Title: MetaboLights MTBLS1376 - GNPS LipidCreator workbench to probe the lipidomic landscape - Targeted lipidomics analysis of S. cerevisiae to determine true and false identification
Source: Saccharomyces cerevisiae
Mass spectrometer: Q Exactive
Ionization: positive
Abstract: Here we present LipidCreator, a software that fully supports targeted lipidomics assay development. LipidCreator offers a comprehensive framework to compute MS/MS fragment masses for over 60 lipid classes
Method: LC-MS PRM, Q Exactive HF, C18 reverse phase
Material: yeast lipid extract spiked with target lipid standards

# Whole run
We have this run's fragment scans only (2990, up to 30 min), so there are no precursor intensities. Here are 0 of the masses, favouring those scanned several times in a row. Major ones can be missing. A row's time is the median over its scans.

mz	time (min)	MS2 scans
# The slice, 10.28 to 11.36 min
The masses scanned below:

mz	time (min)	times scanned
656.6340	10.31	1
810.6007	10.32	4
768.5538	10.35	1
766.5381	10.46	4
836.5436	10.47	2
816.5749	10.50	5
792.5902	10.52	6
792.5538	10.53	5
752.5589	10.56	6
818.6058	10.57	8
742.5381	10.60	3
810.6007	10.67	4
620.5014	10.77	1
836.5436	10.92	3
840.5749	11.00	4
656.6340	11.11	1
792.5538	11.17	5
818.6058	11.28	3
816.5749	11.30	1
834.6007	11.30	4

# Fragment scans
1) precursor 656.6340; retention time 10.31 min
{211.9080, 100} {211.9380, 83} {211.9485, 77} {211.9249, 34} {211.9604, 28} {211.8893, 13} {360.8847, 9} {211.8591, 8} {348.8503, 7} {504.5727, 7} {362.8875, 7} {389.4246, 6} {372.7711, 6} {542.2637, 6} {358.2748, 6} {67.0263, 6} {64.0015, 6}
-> Reads as inorganic or metal-containing ion. Confidence 0.80.

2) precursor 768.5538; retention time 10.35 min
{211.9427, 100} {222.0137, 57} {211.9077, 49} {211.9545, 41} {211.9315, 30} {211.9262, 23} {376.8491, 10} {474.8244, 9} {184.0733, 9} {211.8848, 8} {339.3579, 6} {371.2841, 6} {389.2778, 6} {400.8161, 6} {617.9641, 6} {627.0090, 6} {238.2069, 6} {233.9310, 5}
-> Ion formula probably C43H79NO8P+. Some main peaks are unassigned, so the spectrum may be mixed.

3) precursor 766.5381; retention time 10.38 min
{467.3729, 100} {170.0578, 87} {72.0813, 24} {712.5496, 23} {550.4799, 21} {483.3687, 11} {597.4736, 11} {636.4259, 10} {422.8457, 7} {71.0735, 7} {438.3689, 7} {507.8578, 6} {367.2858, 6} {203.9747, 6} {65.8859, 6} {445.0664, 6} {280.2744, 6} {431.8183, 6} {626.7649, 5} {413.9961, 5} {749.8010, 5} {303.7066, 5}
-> [M+H]+ of C43H76NO8P; a weak lead is CCC=CCC=CCC=CCC=CCCCCC(=O)OC(COC(=O)CCCCCCCC=CCCCCCCCC)COP(=O)(O)OCCN(C)C or something close to it. Confidence 0.52. Likely class: Glycerophospholipids.
Annotated peaks: 467.3729: C28H51O5+; 170.0578: C4H13NO4P+; 72.0813: C4H10N+

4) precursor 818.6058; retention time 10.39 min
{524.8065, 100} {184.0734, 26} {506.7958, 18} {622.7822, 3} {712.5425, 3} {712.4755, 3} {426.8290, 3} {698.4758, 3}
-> Ion formula probably C48H85NO7P+. This scan alone may not settle the call. Some main peaks are unassigned, so the spectrum may be mixed.

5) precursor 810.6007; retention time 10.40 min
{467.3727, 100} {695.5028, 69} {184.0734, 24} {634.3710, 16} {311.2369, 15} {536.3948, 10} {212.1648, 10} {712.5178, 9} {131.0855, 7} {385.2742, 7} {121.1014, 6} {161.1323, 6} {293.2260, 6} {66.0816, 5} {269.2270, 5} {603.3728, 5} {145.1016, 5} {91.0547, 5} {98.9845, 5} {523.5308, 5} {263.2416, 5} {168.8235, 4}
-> Probably PC 38:4, C46H84NO8P, as [M+H]+. Confidence 0.78.
Annotated peaks: 695.5028: C40H72O7P+; 467.3727: C28H51O5+; 385.2742: C25H37O3+; 311.2369: C22H31O+; 293.2260: C22H29+; 269.2270: C20H29+; 212.1648: C12H22NO2+; 184.0734: C5H15NO4P+; 161.1323: C12H17+; 145.1016: C11H13+; 131.0855: C10H11+; 121.1014: C9H13+; 98.9845: H4O4P+; 91.0547: C7H7+

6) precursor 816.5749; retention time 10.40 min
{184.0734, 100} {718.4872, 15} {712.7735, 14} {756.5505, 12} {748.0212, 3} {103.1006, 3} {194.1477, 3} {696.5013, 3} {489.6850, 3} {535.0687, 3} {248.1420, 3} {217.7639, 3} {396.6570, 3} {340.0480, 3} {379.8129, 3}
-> A weak lead: PC 36:3;O2, C44H82NO10P, [M+H]+. This scan alone may not settle the call. Confidence 0.69.
Annotated peaks: 184.0734: C5H15NO4P+

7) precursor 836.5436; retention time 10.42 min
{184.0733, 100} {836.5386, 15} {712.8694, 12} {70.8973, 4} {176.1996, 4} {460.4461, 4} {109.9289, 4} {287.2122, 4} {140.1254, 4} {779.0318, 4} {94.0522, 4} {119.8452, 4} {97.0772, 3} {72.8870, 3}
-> Probably PC 38:7;O2, C46H78NO10P, as [M+H]+. Confidence 0.75.
Annotated peaks: 836.5386: C46H79NO10P+ (precursor); 184.0733: C5H15NO4P+

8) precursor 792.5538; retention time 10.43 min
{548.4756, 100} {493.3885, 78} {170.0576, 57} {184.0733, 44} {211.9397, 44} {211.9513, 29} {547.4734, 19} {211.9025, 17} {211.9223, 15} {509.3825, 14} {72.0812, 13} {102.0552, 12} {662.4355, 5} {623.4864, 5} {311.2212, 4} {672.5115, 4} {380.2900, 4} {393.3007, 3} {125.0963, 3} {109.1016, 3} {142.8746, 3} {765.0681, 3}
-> Ion formula probably C45H79NO8P+. Confidence 0.84. Likely class: Glycerophospholipids.
Annotated peaks: 547.4734: C35H63O4+; 493.3885: C30H53O5+; 311.2212: C18H31O4+; 184.0733: C5H15NO4P+; 170.0576: C4H13NO4P+; 102.0552: C4H8NO2+; 72.0812: C4H10N+

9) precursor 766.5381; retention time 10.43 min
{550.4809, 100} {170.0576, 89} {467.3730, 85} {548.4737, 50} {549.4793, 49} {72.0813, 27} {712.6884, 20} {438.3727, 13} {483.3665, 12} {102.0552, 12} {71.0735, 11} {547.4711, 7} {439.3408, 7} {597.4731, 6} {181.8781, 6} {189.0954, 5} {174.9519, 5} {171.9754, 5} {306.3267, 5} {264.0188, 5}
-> Composition C43H77NO8P+; not identified further. Confidence 0.99. Likely class: Glycerophospholipids.
Annotated peaks: 547.4711: C35H63O4+; 467.3730: C28H51O5+; 438.3727: C30H48NO+; 170.0576: C4H13NO4P+; 102.0552: C4H8NO2+; 72.0813: C4H10N+

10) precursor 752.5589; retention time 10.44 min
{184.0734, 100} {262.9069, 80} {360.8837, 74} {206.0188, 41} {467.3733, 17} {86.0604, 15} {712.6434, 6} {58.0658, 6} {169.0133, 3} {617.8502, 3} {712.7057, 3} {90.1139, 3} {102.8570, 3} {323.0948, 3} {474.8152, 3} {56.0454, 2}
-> Ion formula probably C43H79NO7P+. Some main peaks are unassigned, so the spectrum may be mixed.

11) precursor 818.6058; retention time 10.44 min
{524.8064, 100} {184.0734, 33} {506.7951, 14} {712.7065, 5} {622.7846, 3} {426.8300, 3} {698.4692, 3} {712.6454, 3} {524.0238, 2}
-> Ion formula probably C48H85NO7P+. This scan alone may not settle the call. Some main peaks are unassigned, so the spectrum may be mixed.

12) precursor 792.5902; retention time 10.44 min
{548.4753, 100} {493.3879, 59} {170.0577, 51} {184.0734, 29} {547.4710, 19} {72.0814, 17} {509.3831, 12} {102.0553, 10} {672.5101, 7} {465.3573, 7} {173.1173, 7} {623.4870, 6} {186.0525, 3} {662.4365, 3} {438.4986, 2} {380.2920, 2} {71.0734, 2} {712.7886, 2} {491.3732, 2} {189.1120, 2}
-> Ion formula probably C46H83NO7P+.

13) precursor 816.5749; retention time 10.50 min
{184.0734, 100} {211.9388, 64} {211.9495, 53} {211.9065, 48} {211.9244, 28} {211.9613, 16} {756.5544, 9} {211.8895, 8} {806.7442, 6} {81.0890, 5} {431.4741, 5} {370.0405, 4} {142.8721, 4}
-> Ion formula probably C44H83NO10P+. This scan alone may not settle the call. Some main peaks are unassigned, so the spectrum may be mixed.

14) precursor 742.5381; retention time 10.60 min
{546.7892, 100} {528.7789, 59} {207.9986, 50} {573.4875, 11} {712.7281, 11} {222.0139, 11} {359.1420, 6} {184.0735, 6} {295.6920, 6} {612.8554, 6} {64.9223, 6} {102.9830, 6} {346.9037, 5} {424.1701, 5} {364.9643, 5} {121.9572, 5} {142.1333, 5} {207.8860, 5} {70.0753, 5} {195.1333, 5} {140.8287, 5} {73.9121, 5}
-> Ion formula probably C41H77NO8P+. Some main peaks are unassigned, so the spectrum may be mixed.

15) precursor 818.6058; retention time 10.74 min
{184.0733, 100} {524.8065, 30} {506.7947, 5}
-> Lipid: PC O-40:7 (C48H84NO7P, [M+H]+).
Annotated peaks: 184.0733: C5H15NO4P+

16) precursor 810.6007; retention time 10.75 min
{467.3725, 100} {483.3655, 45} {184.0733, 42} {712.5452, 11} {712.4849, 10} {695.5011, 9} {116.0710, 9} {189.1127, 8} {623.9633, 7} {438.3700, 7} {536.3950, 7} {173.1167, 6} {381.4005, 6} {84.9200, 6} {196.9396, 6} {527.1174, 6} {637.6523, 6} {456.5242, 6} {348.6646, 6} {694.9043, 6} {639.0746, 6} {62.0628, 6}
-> Likely formula C46H84NO8P ([M+H]+, ion C46H85NO8P+). Confidence 0.86.
Annotated peaks: 712.5452: C44H75NO4P+; 695.5011: C40H72O7P+; 467.3725: C28H51O5+; 438.3700: C23H53NO4P+; 189.1127: C9H17O4+; 184.0733: C5H15NO4P+; 173.1167: C9H17O3+; 116.0710: C5H10NO2+

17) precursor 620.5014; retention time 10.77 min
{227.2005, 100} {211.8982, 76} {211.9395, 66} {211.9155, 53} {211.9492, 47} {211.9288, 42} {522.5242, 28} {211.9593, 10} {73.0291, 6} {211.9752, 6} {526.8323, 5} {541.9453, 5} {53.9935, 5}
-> Probably CerP 34:0;O2, C34H70NO6P, as [M+H]+. Some main peaks are unassigned, so the spectrum may be mixed.

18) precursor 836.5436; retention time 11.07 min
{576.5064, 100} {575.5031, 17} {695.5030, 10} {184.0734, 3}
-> Ion formula probably C46H79NO10P+.

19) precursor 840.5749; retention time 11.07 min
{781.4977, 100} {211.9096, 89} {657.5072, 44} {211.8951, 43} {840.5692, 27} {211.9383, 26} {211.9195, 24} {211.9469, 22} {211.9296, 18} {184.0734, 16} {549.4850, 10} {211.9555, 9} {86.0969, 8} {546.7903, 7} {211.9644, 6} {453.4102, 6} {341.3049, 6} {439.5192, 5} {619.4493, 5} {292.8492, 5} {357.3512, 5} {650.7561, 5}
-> Ion formula probably C46H83NO10P+. This spectrum alone may not be enough to confirm it. Some main peaks are unassigned, so the spectrum may be mixed.

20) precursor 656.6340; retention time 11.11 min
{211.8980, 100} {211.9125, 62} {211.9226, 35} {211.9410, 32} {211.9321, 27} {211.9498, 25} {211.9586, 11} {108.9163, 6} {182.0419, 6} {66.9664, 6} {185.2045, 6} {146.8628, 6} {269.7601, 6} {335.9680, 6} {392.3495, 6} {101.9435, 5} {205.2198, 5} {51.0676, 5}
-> Reads as inorganic or metal-containing ion. Confidence 0.80.

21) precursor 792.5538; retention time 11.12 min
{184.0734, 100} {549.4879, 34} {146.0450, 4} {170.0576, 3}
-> Ion formula probably C45H79NO8P+. Confidence 0.70.
Annotated peaks: 549.4879: C35H65O4+; 184.0734: C5H15NO4P+

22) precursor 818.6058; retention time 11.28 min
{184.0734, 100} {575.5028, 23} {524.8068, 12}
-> Likely formula C48H84NO7P ([M+H]+, ion C48H85NO7P+). Confidence 0.74.
Annotated peaks: 575.5028: C37H67O4+; 184.0734: C5H15NO4P+

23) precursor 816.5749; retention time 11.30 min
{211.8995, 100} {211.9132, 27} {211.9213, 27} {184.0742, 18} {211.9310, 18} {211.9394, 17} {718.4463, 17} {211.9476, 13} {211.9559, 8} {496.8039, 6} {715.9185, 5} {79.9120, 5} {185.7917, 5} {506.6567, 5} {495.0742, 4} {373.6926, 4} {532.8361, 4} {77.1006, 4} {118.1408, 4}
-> Ion formula probably C44H83NO10P+. This spectrum alone may not be enough to confirm it. Some main peaks are unassigned, so the spectrum may be mixed.

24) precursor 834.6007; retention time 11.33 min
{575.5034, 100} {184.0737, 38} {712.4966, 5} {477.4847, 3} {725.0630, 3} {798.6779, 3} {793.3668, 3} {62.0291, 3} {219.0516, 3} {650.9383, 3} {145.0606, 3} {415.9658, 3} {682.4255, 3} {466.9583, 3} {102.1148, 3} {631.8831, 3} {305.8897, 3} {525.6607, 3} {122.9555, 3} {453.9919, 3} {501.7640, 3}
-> Likely formula C48H84NO8P ([M+H]+, ion C48H85NO8P+). Confidence 0.93. Likely class: Glycerophospholipids. This scan alone may not settle the call.
Annotated peaks: 575.5034: C37H67O4+; 184.0737: C5H15NO4P+

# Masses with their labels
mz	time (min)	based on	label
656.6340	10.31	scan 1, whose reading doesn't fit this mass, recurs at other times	unlabelled (perhaps background, or a peak's tail)
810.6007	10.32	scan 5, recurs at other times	likely PC 38:4, C46H84NO8P [M+H]+ (perhaps background, or a peak's tail)
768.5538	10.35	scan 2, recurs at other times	tentatively C43H79NO8P+ (the spectrum may be mixed) (perhaps background, or a peak's tail)
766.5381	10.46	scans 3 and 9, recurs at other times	tentatively CCC=CCC=CCC=CCC=CCCCCC(=O)OC(COC(=O)CCCCCCCC=CCCCCCCCC)COP(=O)(O)OCCN(C)C or an isomer, C43H76NO8P [M+H]+ (perhaps background, or a peak's tail)
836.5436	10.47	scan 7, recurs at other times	likely PC 38:7;O2, C46H78NO10P [M+H]+ (perhaps background, or a peak's tail)
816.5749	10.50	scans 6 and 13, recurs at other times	tentatively PC 36:3;O2, C44H82NO10P [M+H]+ (perhaps background, or a peak's tail)
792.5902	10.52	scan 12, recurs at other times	tentatively C46H83NO7P+ (perhaps background, or a peak's tail)
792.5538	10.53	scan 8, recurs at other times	tentatively C45H79NO8P+ (perhaps background, or a peak's tail)
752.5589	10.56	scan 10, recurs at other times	tentatively C43H79NO7P+ (the spectrum may be mixed) (perhaps background, or a peak's tail)
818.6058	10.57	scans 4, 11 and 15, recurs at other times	PC O-40:7, C48H84NO7P [M+H]+ (perhaps background, or a peak's tail)
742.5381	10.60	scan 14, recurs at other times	tentatively C41H77NO8P+ (the spectrum may be mixed) (perhaps background, or a peak's tail)
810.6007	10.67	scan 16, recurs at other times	probably C46H84NO8P [M+H]+ (perhaps background, or a peak's tail)
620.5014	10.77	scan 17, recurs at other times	likely CerP 34:0;O2, C34H70NO6P [M+H]+ (the spectrum may be mixed) (perhaps background, or a peak's tail)
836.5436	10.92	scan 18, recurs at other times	tentatively C46H79NO10P+ (perhaps background, or a peak's tail)
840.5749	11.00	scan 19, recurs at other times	tentatively C46H83NO10P+ (the spectrum may be mixed) (perhaps background, or a peak's tail)
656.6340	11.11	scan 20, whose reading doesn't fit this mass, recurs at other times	unlabelled (perhaps background, or a peak's tail)
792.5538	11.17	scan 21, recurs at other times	tentatively C45H79NO8P+ (perhaps background, or a peak's tail)
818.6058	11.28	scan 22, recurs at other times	probably C48H84NO7P [M+H]+ (perhaps background, or a peak's tail)
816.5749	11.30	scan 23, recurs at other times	tentatively C44H83NO10P+ (the spectrum may be mixed) (perhaps background, or a peak's tail)
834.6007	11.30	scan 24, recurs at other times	probably C48H84NO8P [M+H]+ (perhaps background, or a peak's tail)